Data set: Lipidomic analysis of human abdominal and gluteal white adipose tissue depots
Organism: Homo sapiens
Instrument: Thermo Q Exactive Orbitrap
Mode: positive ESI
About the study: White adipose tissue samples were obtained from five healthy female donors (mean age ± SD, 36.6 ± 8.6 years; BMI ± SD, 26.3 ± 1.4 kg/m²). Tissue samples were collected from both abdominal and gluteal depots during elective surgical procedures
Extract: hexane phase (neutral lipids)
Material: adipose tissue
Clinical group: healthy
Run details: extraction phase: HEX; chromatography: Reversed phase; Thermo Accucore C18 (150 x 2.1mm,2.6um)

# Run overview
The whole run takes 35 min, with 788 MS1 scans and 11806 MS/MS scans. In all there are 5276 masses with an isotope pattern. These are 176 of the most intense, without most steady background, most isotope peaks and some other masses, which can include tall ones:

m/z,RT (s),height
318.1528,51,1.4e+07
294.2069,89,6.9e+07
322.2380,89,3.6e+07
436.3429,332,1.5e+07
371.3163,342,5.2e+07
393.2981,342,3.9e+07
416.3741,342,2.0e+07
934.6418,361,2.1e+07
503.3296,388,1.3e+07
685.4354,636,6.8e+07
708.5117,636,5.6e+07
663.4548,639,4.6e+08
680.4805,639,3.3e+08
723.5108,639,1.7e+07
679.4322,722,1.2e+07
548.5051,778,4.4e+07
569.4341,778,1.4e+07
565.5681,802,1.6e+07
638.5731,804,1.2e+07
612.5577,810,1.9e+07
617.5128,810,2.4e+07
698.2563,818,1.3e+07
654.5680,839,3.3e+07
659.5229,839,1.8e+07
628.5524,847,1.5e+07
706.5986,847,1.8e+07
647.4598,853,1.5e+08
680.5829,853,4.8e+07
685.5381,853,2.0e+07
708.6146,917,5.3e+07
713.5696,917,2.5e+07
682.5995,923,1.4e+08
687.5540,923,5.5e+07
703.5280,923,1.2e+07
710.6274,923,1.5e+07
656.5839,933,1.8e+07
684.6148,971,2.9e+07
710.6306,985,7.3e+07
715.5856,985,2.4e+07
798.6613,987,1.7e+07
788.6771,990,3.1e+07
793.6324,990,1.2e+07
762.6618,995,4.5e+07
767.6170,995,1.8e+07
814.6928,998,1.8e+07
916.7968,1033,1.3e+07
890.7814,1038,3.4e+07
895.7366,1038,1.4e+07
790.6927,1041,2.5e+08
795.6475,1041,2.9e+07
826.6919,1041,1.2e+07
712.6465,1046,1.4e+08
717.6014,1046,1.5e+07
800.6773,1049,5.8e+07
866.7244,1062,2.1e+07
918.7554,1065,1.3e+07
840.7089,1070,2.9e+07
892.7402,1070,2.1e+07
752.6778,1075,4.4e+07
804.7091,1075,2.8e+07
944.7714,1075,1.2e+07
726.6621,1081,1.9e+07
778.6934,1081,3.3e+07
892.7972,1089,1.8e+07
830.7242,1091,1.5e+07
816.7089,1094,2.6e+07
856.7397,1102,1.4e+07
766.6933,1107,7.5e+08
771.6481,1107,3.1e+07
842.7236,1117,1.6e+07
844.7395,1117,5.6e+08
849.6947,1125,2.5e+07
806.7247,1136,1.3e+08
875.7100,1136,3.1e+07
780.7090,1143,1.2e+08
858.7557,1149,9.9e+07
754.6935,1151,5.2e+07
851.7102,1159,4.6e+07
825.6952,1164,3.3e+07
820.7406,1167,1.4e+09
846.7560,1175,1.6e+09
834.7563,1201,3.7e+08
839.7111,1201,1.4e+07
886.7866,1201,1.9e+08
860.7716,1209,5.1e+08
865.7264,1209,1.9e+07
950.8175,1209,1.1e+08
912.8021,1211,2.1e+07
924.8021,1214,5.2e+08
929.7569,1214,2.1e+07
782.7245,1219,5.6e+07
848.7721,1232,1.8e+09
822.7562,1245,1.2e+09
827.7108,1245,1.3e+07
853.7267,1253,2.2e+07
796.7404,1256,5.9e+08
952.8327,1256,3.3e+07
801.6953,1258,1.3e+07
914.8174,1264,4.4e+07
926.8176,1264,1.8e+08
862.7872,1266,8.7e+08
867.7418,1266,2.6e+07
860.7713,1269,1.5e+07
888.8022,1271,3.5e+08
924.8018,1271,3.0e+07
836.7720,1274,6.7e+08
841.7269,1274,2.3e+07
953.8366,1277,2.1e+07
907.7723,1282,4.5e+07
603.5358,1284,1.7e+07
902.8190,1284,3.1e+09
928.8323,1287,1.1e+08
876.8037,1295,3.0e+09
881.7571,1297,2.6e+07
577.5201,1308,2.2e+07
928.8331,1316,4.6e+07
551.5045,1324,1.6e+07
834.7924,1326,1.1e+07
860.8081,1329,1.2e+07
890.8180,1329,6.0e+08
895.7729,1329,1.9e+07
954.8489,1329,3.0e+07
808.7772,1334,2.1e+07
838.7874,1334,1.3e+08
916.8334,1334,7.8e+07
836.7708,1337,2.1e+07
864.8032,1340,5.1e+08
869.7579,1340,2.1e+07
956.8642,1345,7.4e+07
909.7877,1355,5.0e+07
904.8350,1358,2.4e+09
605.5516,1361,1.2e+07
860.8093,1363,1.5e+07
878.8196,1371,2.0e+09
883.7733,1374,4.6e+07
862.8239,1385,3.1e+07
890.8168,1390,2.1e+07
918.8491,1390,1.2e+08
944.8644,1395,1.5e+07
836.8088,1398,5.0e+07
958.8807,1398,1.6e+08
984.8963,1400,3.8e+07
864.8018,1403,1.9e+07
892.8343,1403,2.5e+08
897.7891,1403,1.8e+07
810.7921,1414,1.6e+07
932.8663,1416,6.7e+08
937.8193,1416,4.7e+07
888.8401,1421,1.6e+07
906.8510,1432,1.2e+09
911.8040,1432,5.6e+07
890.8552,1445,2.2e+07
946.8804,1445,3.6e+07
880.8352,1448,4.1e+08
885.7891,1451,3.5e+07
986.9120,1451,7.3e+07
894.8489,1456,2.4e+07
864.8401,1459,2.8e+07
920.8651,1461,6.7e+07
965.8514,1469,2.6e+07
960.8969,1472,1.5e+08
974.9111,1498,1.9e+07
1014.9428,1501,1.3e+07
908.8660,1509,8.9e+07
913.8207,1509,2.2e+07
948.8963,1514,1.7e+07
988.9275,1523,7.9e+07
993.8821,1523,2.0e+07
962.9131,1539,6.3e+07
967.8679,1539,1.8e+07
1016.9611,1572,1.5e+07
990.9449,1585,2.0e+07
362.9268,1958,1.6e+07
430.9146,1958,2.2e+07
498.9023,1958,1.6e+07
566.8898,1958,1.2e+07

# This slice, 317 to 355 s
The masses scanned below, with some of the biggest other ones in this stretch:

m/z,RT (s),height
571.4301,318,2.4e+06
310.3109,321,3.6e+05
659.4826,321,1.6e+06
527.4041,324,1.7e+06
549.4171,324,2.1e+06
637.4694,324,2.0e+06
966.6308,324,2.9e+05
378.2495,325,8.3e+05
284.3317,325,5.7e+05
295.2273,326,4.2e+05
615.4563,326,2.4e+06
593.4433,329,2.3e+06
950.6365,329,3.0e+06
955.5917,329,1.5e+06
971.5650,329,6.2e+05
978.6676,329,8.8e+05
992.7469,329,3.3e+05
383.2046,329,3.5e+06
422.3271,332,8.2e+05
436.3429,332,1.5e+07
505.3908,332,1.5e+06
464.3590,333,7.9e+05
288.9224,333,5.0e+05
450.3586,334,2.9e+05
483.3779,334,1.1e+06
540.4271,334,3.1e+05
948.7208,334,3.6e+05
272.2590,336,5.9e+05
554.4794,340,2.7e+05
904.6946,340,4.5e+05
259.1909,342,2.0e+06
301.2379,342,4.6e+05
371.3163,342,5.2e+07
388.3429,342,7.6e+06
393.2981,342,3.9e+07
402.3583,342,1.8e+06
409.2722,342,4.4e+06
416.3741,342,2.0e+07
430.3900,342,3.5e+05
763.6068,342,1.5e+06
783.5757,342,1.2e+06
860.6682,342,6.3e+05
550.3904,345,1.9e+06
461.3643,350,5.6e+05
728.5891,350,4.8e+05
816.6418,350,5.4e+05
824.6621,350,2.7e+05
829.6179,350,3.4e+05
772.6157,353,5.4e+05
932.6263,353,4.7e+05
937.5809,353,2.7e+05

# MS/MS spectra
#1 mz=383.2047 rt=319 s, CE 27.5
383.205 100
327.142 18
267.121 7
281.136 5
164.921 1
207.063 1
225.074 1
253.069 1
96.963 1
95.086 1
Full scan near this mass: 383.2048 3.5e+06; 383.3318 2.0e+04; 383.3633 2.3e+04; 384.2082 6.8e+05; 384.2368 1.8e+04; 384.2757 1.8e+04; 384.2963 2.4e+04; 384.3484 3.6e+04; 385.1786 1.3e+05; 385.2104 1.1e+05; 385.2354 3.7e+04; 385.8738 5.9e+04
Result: [M+Na]+ of C18H32O7, probably Tributyl citrate, CCCCOC(=O)CC(O)(CC(=O)OCCCC)C(=O)OCCCC. (p = 0.89). Likely class: Carboxylic acids and derivatives.
Candidates for C18H32O7 [M+Na]+, with the chance of each: Tributyl citrate, CCCCOC(=O)CC(O)(CC(=O)OCCCC)C(=O)OCCCC: 0.89 | tris(2-methylpropyl) 2-hydroxypropane-1,2,3-tricarboxylate, CC(C)COC(=O)CC(O)(CC(=O)OCC(C)C)C(=O)OCC(C)C: 0.06 | something else: 0.05
Peaks: 383.205 C18H32NaO7+ precursor | 327.142 C14H24NaO7+ (loss of C4H8) | 281.136 C13H22NaO5+ (loss of C5H10O2) | 225.074 C9H14NaO5+ (loss of C9H18O2) | 207.063 C9H12NaO4+ (loss of C9H20O3)

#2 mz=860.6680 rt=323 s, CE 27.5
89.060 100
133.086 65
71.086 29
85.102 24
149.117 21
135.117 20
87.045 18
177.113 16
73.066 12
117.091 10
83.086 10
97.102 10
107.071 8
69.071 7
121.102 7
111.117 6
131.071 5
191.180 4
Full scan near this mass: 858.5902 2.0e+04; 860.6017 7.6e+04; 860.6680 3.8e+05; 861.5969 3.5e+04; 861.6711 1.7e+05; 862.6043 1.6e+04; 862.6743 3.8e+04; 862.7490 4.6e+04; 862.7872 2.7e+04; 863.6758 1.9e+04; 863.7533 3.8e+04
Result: [M+NH4]+ of C44H90O14; a weak lead is CCCCCCCCCCCCCCCCCCOCCOCCOCCOCCOCCOCCOCCOCCOCCOCCOCCOCCOCCO or something close to it. (p = 0.52).
Peaks: 191.180 C14H23+ | 177.113 C8H17O4+ | 149.117 C7H17O3+ | 133.086 C6H13O3+ | 131.071 C6H11O3+ | 117.091 C6H13O2+ | 111.117 C8H15+ | 107.071 C4H11O3+ | 97.102 C7H13+ | 89.060 C4H9O2+ | 87.045 C4H7O2+ | 85.102 C6H13+ | 83.086 C6H11+ | 73.066 C4H9O+ | 71.086 C5H11+ | 69.071 C5H9+

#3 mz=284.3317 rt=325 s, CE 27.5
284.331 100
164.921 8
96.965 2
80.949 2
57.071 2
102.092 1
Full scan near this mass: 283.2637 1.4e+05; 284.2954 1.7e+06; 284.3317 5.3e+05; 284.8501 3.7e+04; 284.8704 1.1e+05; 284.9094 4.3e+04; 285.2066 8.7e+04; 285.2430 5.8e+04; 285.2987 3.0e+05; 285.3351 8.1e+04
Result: Fragments with one fitting formula: 57.071 C4H9+. The spectrum may be mixed.

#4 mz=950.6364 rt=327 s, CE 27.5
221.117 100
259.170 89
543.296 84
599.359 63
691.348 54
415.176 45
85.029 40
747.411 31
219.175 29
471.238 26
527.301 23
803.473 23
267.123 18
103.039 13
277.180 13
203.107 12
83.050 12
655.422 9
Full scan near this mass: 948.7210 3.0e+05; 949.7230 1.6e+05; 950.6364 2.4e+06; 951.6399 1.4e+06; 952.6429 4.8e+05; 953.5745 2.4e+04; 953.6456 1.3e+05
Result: Fragments with one fitting formula: 103.039 C4H7O3+, 85.029 C4H5O2+, 83.050 C5H7O+.

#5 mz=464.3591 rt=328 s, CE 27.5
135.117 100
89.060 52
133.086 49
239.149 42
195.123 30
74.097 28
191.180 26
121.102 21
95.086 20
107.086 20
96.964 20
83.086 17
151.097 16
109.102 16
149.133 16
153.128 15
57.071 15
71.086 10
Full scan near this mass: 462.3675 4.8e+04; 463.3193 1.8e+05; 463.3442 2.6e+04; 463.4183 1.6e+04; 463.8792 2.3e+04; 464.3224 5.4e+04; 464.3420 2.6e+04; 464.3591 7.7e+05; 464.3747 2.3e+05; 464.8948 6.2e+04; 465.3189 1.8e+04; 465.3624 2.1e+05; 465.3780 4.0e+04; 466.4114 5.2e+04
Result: Best ion formula, uncertain: C24H50NO7+. This spectrum alone may not be enough to confirm it. (p = 0.81).
Peaks: 239.149 C10H23O6+ | 195.123 C8H19O5+ | 191.180 C14H23+ | 153.128 C10H17O+ | 151.097 C6H15O4+ | 149.133 C11H17+ | 109.102 C8H13+ | 107.086 C8H11+ | 95.086 C7H11+ | 83.086 C6H11+ | 71.086 C5H11+ | 57.071 C4H9+

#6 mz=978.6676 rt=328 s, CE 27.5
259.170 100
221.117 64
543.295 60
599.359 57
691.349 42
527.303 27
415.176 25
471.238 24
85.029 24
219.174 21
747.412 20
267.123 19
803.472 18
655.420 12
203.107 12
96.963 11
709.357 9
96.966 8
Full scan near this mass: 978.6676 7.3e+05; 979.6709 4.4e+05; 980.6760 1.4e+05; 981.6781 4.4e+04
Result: Fragments with one fitting formula: 85.029 C4H5O2+.

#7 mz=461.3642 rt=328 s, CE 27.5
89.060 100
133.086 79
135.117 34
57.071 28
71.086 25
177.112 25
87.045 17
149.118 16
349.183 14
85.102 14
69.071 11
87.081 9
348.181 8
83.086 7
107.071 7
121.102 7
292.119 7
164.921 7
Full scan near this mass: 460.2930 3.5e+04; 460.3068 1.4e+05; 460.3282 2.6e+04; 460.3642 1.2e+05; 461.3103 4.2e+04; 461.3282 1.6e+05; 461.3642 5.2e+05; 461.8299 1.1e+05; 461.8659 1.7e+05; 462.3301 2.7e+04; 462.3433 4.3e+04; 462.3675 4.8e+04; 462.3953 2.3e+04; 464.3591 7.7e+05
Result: Best ion formula, uncertain: C29H49O4+. This spectrum alone may not be enough to confirm it. (p = 0.60).
Peaks: 149.118 C7H17O3+ | 107.071 C4H11O3+ | 87.081 C5H11O+ | 87.045 C4H7O2+ | 85.102 C6H13+ | 83.086 C6H11+ | 71.086 C5H11+ | 69.071 C5H9+ | 57.071 C4H9+

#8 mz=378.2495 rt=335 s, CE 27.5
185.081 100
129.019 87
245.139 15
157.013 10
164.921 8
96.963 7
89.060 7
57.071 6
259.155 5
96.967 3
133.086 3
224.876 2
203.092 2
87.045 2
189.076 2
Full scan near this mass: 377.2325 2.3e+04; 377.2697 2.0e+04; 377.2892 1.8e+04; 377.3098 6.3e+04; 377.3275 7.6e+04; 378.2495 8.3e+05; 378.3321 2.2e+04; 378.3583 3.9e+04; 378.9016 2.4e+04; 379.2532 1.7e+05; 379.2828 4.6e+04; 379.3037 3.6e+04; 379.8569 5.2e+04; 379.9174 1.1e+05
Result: [M+NH4]+ of C18H32O7, probably Tributyl citrate, CCCCOC(=O)CC(O)(CC(=O)OCCCC)C(=O)OCCCC. (p = 0.72). Likely class: Carboxylic acids and derivatives.
Candidates for C18H32O7 [M+NH4]+, with the chance of each: Tributyl citrate, CCCCOC(=O)CC(O)(CC(=O)OCCCC)C(=O)OCCCC: 0.72 | tris(2-methylpropyl) 2-hydroxypropane-1,2,3-tricarboxylate, CC(C)COC(=O)CC(O)(CC(=O)OCC(C)C)C(=O)OCC(C)C: 0.05 | dibutyl 2-(1-butylperoxyethenyl)-2-hydroxybutanedioate, C=C(OOCCCC)C(O)(CC(=O)OCCCC)C(=O)OCCCC: 0.03 | something else: 0.20
Peaks: 259.155 C13H23O5+ (loss of C5H13NO2) | 245.139 C12H21O5+ from *C(O)(CC(=O)OCCCC)C(=O)OCCCC | 185.081 C9H13O4+ | 157.013 C6H5O5+ | 129.019 C5H5O4+ | 89.060 C4H9O2+ | 57.071 C4H9+ from *CCCC

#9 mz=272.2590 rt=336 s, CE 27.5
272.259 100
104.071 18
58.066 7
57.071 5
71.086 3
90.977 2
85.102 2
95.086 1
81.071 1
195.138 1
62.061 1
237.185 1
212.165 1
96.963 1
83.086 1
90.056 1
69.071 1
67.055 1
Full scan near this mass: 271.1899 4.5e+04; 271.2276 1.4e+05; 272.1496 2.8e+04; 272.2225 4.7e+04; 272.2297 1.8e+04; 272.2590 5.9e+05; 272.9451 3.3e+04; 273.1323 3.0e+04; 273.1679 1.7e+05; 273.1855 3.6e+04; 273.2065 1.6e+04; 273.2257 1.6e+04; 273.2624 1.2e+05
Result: [M+H]+ of C16H33NO2; a weak lead is 2-(Dodecyldimethylammonio)acetate, CCCCCCCCCCCC[N+](C)(C)CC(=O)[O-] or something close to it. (p = 0.69). Likely class: Carboxylic acids and derivatives.
Peaks: 272.259 C16H34NO2+ precursor | 104.071 C4H10NO2+ (loss of C12H24) | 95.086 C7H11+ | 85.102 C6H13+ (loss of C10H21NO2) | 81.071 C6H9+ | 71.086 C5H11+ | 62.061 C2H8NO+ | 58.066 C3H8N+ | 57.071 C4H9+

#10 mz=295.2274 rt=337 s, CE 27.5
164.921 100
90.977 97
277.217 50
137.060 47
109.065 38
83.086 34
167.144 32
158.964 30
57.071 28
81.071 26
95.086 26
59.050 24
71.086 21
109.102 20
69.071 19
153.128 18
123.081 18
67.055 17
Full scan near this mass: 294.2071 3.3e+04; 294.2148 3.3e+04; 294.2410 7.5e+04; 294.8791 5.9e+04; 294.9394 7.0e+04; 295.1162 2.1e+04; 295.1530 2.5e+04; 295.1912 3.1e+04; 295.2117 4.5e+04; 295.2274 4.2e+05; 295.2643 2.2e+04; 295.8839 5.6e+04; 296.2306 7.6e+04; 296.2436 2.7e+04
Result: Ion formula C18H31O3+; adduct and structure open. (p = 0.99).
Peaks: 277.217 C18H29O2+ (loss of H2O) | 167.144 C11H19O+ (loss of C7H12O2) | 153.128 C10H17O+ (loss of C8H14O2) | 137.060 C8H9O2+ (loss of C10H22O) | 123.081 C8H11O+ (loss of C10H20O2) | 109.102 C8H13+ (loss of C10H18O3) | 109.065 C7H9O+ (loss of C11H22O2) | 95.086 C7H11+ | 83.086 C6H11+ | 81.071 C6H9+ | 71.086 C5H11+ | 69.071 C5H9+ | 67.055 C5H7+ | 59.050 C3H7O+ | 57.071 C4H9+

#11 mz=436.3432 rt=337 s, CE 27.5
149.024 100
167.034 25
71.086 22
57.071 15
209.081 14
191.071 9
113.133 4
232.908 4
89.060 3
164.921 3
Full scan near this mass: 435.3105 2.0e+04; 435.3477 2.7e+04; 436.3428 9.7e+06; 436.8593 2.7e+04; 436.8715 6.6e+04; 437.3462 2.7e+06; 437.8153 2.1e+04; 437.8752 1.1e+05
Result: Ion C26H46NO4+, likely [M+NH4]+ of C26H42O4; structure open. (p = 0.91). Likely class: Benzene and substituted derivatives.
Candidates for C26H42O4 [M+NH4]+, with the chance of each: Dinonyl phthalate, CCCCCCCCCOC(=O)c1ccccc1C(=O)OCCCCCCCCC: 0.11 | Octyl decyl phthalate, CCCCCCCCCCOC(=O)c1ccccc1C(=O)OCCCCCCCC: 0.05 | 1-O-heptyl 2-O-undecyl benzene-1,2-dicarboxylate, CCCCCCCCCCCOC(=O)c1ccccc1C(=O)OCCCCCCC: 0.04 | bis(2-ethylheptyl) benzene-1,2-dicarboxylate, CCCCCC(CC)COC(=O)c1ccccc1C(=O)OCC(CC)CCCCC: 0.03 | something else: 0.77
Peaks: 209.081 C11H13O4+ | 191.071 C11H11O3+ | 167.034 C8H7O4+ | 149.024 C8H5O3+ | 71.086 C5H11+ | 57.071 C4H9+

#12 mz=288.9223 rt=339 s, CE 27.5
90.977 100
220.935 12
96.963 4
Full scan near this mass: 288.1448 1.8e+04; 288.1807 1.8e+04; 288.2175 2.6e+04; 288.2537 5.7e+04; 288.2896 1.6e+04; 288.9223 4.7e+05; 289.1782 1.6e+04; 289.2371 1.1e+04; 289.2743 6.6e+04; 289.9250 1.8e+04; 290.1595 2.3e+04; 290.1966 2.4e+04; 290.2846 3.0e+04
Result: Reads as inorganic or metal-containing ion. (p = 0.80)

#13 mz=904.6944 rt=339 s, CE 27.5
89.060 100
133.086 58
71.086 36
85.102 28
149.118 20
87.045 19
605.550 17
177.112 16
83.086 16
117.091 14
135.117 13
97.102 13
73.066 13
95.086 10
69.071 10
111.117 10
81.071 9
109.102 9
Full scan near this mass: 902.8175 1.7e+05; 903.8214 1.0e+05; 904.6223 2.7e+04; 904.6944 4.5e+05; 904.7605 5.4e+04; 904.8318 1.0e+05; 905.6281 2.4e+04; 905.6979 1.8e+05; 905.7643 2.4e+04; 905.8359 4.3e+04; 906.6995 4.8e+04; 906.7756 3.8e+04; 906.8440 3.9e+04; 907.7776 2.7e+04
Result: Ion C46H98NO15+, likely [M+NH4]+ of C46H94O15; structure open. (p = 0.90). Likely class: Organooxygen compounds.
Candidates for C46H94O15 [M+NH4]+, with the chance of each: CCCCCCCCCCCCCCCCCCOCCOCCOCCOCCOCCOCCOCCOCCOCCOCCOCCOCCOCCOCCO: 0.49 | something else: 0.51
Peaks: 177.112 C8H17O4+ | 149.118 C7H17O3+ | 133.086 C6H13O3+ | 117.091 C6H13O2+ | 111.117 C8H15+ | 109.102 C8H13+ | 97.102 C7H13+ | 95.086 C7H11+ | 89.060 C4H9O2+ | 87.045 C4H7O2+ | 85.102 C6H13+ | 83.086 C6H11+ | 81.071 C6H9+ | 73.066 C4H9O+ | 71.086 C5H11+ | 69.071 C5H9+

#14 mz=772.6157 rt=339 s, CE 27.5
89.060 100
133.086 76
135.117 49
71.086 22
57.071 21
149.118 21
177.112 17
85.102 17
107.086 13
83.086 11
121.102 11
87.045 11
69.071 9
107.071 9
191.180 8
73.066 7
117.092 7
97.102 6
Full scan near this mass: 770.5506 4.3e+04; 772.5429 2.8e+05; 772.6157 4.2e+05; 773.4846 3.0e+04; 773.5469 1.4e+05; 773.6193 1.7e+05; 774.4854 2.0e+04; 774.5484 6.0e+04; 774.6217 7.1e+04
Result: [M+NH4]+ of C40H82O12; a weak lead is CCCCCCCCCCCCCCCCCCOCCOCCOCCOCCOCCOCCOCCOCCOCCOCCOCCO or something close to it. (p = 0.52).
Candidates for C40H82O12 [M+NH4]+, with the chance of each: CCCCCCCCCCCCCCCCCCOCCOCCOCCOCCOCCOCCOCCOCCOCCOCCOCCO: 0.41 | CCCCCCCCCCCCCCOCC(C)OCC(C)OCC(C)OCC(C)OCCOCCOCCOCCOCCOCCOCCO (in silico): 0.04 | something else: 0.55
Peaks: 191.180 C14H23+ | 177.112 C8H17O4+ | 149.118 C7H17O3+ | 133.086 C6H13O3+ | 117.092 C6H13O2+ | 107.086 C8H11+ | 107.071 C4H11O3+ | 97.102 C7H13+ | 89.060 C4H9O2+ | 87.045 C4H7O2+ | 85.102 C6H13+ | 83.086 C6H11+ | 73.066 C4H9O+ | 71.086 C5H11+ | 69.071 C5H9+ | 57.071 C4H9+

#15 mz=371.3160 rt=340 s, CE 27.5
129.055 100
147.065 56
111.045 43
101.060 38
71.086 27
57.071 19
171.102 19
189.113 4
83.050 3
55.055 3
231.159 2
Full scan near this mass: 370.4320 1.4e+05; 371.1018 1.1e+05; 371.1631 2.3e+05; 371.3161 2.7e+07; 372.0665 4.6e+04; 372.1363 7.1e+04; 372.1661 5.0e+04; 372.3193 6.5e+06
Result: Di(2-ethylhexyl) adipate, C22H42O4, [M+H]+, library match (level 2). SMILES CCCCC(CC)COC(=O)CCCCC(=O)OCC(CC)CCCC A positional isomer or stereoisomer could give the same spectrum. Compound class: Lipids and lipid-like molecules / Fatty Acyls.
Peaks: 147.065 C6H11O4+ | 129.055 C6H9O3+ | 111.045 C6H7O2+ | 101.060 C5H9O2+ | 83.050 C5H7O+ | 71.086 C5H11+ | 57.071 C4H9+ from *CCCC | 55.055 C4H7+

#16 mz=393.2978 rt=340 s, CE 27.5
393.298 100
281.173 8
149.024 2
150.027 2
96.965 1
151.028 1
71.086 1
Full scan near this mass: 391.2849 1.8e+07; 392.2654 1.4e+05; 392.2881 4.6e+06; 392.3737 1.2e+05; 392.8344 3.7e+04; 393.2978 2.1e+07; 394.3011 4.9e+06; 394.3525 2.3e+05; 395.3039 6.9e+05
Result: Comes out with scan 15, and together they fit one molecule, C22H42O4, as [M+H]+ there and [M+Na]+ here. [M+Na]+ of Di(2-ethylhexyl) adipate (C22H42O4); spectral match. CCCCC(CC)COC(=O)CCCCC(=O)OCC(CC)CCCC No standard was run, so an isomer is possible. (Fatty Acyls).
Peaks: 393.298 C22H42NaO4+ precursor | 281.173 C14H26NaO4+ (loss of C8H16) | 71.086 C5H11+

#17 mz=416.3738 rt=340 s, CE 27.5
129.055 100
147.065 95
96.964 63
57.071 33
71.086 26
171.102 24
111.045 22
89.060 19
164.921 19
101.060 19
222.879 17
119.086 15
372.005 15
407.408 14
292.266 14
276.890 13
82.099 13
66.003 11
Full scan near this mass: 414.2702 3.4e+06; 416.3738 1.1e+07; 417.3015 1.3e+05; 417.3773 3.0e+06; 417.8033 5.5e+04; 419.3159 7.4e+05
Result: Ion C24H50NO4+, likely [M+NH4]+ of C24H46O4; structure open. (p = 0.95). Likely class: Fatty Acyls.
Candidates for C24H46O4 [M+NH4]+, with the chance of each: 1-O-pentadecyl 6-O-propan-2-yl hexanedioate, CCCCCCCCCCCCCCCOC(=O)CCCCC(=O)OC(C)C: 0.16 | bis(2-ethylheptyl) hexanedioate, CCCCCC(CC)COC(=O)CCCCC(=O)OCC(CC)CCCCC (in silico): 0.03 | something else: 0.81
Peaks: 171.102 C9H15O3+ | 147.065 C6H11O4+ | 129.055 C6H9O3+ | 119.086 C9H11+ | 111.045 C6H7O2+ | 101.060 C5H9O2+ | 71.086 C5H11+ | 57.071 C4H9+

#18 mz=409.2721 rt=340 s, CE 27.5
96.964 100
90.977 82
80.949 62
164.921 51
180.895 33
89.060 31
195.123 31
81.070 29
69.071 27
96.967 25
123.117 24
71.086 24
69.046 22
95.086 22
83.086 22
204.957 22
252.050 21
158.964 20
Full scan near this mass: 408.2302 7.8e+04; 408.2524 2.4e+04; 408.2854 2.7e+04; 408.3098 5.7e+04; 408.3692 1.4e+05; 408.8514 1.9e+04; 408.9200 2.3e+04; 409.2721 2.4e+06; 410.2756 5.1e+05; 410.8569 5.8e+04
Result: Comes out with scan 15, and together they fit one molecule, C22H42O4, as [M+H]+ there and [M+K]+ here. That would make the ion C22H42KO4+.

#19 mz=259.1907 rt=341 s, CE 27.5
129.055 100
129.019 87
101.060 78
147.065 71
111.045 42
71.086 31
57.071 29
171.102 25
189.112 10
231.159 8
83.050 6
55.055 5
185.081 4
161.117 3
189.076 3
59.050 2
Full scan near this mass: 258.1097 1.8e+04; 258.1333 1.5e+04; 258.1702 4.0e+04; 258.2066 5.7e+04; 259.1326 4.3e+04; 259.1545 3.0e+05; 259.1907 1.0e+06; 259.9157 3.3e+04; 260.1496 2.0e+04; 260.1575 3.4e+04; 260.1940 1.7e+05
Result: Ion C14H27O4+, likely [M+H]+ of C14H26O4; structure open. (p = 0.98). Likely class: Fatty Acyls.
Peaks: 231.159 C12H23O4+ (loss of C2H4) | 189.112 C9H17O4+ (loss of C5H10) | 171.102 C9H15O3+ (loss of C5H12O) | 147.065 C6H11O4+ (loss of C8H16) | 129.055 C6H9O3+ (loss of C8H18O) | 111.045 C6H7O2+ | 101.060 C5H9O2+ (loss of C9H18O2) | 83.050 C5H7O+ (loss of C9H20O3) | 71.086 C5H11+ (loss of C9H16O4) | 57.071 C4H9+ | 55.055 C4H7+

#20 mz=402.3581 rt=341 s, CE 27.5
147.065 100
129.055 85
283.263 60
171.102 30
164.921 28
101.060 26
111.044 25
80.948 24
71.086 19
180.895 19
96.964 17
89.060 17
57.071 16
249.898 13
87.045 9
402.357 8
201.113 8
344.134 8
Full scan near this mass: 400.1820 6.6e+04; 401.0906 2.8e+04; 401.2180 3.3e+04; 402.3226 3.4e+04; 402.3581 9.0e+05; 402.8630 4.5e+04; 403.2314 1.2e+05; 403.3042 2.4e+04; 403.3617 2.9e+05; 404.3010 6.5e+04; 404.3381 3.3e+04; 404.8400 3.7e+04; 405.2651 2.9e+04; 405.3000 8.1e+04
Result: Best ion formula, uncertain: C23H48NO4+. (p = 0.69). Likely class: Fatty Acyls.
Peaks: 402.357 C23H48NO4+ precursor | 201.113 C10H17O4+ | 171.102 C9H15O3+ | 147.065 C6H11O4+ | 129.055 C6H9O3+ | 111.044 C6H7O2+ | 101.060 C5H9O2+ | 87.045 C4H7O2+ | 71.086 C5H11+ | 57.071 C4H9+

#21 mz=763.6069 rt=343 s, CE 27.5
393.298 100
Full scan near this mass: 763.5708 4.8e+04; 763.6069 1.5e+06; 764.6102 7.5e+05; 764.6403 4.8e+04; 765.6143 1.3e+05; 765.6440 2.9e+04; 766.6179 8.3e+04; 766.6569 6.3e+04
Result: Comes out with scan 15, and the two masses fit one molecule, C22H42O4, as [M+H]+ there and [2M+Na]+ here. That would make the ion C44H84NaO8+.
Peaks: 393.298 C22H42NaO4+

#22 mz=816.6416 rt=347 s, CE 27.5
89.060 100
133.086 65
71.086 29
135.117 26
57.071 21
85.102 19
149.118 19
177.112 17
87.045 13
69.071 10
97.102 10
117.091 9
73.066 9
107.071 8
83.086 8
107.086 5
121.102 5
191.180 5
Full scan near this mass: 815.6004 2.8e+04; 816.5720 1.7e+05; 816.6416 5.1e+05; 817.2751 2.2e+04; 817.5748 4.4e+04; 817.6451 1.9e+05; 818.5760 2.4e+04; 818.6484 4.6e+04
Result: Ion C42H90NO13+, likely [M+NH4]+ of C42H86O13; structure open. (p = 0.94). Likely class: Organooxygen compounds.
Candidates for C42H86O13 [M+NH4]+, with the chance of each: CCCCCCCCCCCCCCCCCCOCCOCCOCCOCCOCCOCCOCCOCCOCCOCCOCCOCCO: 0.49 | something else: 0.51
Peaks: 191.180 C14H23+ | 177.112 C8H17O4+ | 149.118 C7H17O3+ | 133.086 C6H13O3+ | 117.091 C6H13O2+ | 107.086 C8H11+ | 107.071 C4H11O3+ | 97.102 C7H13+ | 89.060 C4H9O2+ | 87.045 C4H7O2+ | 85.102 C6H13+ | 83.086 C6H11+ | 73.066 C4H9O+ | 71.086 C5H11+ | 69.071 C5H9+ | 57.071 C4H9+

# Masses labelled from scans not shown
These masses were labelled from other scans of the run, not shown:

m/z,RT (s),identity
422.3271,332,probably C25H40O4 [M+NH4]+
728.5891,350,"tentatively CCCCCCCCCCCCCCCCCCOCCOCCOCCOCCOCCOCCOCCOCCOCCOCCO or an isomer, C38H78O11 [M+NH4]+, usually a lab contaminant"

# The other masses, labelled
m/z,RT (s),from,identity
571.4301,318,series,"likely an ethoxylated polymer, one of a series with steps of C2H4O"
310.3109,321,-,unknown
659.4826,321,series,"likely an ethoxylated polymer, one of a series with steps of C2H4O"
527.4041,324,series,"likely an ethoxylated polymer, one of a series with steps of C2H4O"
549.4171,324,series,"likely an ethoxylated polymer, one of a series with steps of C2H4O"
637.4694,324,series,"likely an ethoxylated polymer, one of a series with steps of C2H4O"
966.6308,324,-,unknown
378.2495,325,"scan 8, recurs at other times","likely Tributyl citrate, C18H32O7 [M+NH4]+, usually a lab contaminant (perhaps background, or a peak's tail)"
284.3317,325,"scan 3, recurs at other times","unknown (perhaps background, or a peak's tail)"
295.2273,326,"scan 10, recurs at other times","C18H31O3+ (perhaps background, or a peak's tail)"
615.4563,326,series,"likely an ethoxylated polymer, one of a series with steps of C2H4O"
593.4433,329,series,"likely an ethoxylated polymer, one of a series with steps of C2H4O"
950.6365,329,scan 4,unknown
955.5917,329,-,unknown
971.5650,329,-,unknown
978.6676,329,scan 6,unknown
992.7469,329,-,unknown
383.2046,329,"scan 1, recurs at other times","likely Tributyl citrate, C18H32O7 [M+Na]+, usually a lab contaminant (perhaps background, or a peak's tail)"
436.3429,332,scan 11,probably C26H42O4 [M+NH4]+
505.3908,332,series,"likely an ethoxylated polymer, one of a series with steps of C2H4O"
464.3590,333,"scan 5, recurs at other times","tentatively C24H50NO7+ (perhaps background, or a peak's tail)"
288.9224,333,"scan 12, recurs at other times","probably an inorganic or metal-containing ion (perhaps background, or a peak's tail)"
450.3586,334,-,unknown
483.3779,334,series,"likely an ethoxylated polymer, one of a series with steps of C2H4O"
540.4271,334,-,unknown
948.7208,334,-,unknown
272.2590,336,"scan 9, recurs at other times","tentatively 2-(Dodecyldimethylammonio)acetate or an isomer, C16H33NO2 [M+H]+, usually a lab contaminant (perhaps background, or a peak's tail)"
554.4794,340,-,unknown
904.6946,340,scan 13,probably C46H94O15 [M+NH4]+
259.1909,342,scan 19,probably C14H26O4 [M+H]+
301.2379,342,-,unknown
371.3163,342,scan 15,"putatively Di(2-ethylhexyl) adipate, C22H42O4 [M+H]+, usually a lab contaminant"
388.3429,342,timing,"probably [M+NH4]+ of the molecule that gives 371.3163 (putatively Di(2-ethylhexyl) adipate), usually a lab contaminant"
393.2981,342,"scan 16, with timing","probably [M+Na]+ of the molecule that gives 371.3163 (putatively Di(2-ethylhexyl) adipate), usually a lab contaminant"
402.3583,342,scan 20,tentatively C23H48NO4+
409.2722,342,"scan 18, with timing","probably [M+K]+ of the molecule that gives 371.3163 (putatively Di(2-ethylhexyl) adipate), usually a lab contaminant"
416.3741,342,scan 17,probably C24H46O4 [M+NH4]+
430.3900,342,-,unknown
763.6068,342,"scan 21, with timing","probably [2M+Na]+ of the molecule that gives 371.3163 (putatively Di(2-ethylhexyl) adipate), usually a lab contaminant"
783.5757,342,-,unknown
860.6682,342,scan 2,"tentatively CCCCCCCCCCCCCCCCCCOCCOCCOCCOCCOCCOCCOCCOCCOCCOCCOCCOCCOCCO or an isomer, C44H90O14 [M+NH4]+, usually a lab contaminant"
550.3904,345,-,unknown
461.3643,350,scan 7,"tentatively C29H49O4+, in a PEG-type series, so probably a contaminant"
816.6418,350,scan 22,probably C42H86O13 [M+NH4]+
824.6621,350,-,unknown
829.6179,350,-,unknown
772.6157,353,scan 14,"tentatively CCCCCCCCCCCCCCCCCCOCCOCCOCCOCCOCCOCCOCCOCCOCCOCCOCCO or an isomer, C40H82O12 [M+NH4]+, usually a lab contaminant"
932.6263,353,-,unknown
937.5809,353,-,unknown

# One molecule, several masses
- At 342 s, 5 masses probably come from one molecule, putatively Di(2-ethylhexyl) adipate (C22H42O4), usually a lab contaminant: 371.3163 [M+H]+, 393.2981 [M+Na]+, 388.3429 [M+NH4]+, 409.2722 [M+K]+ and 763.6068 [2M+Na]+.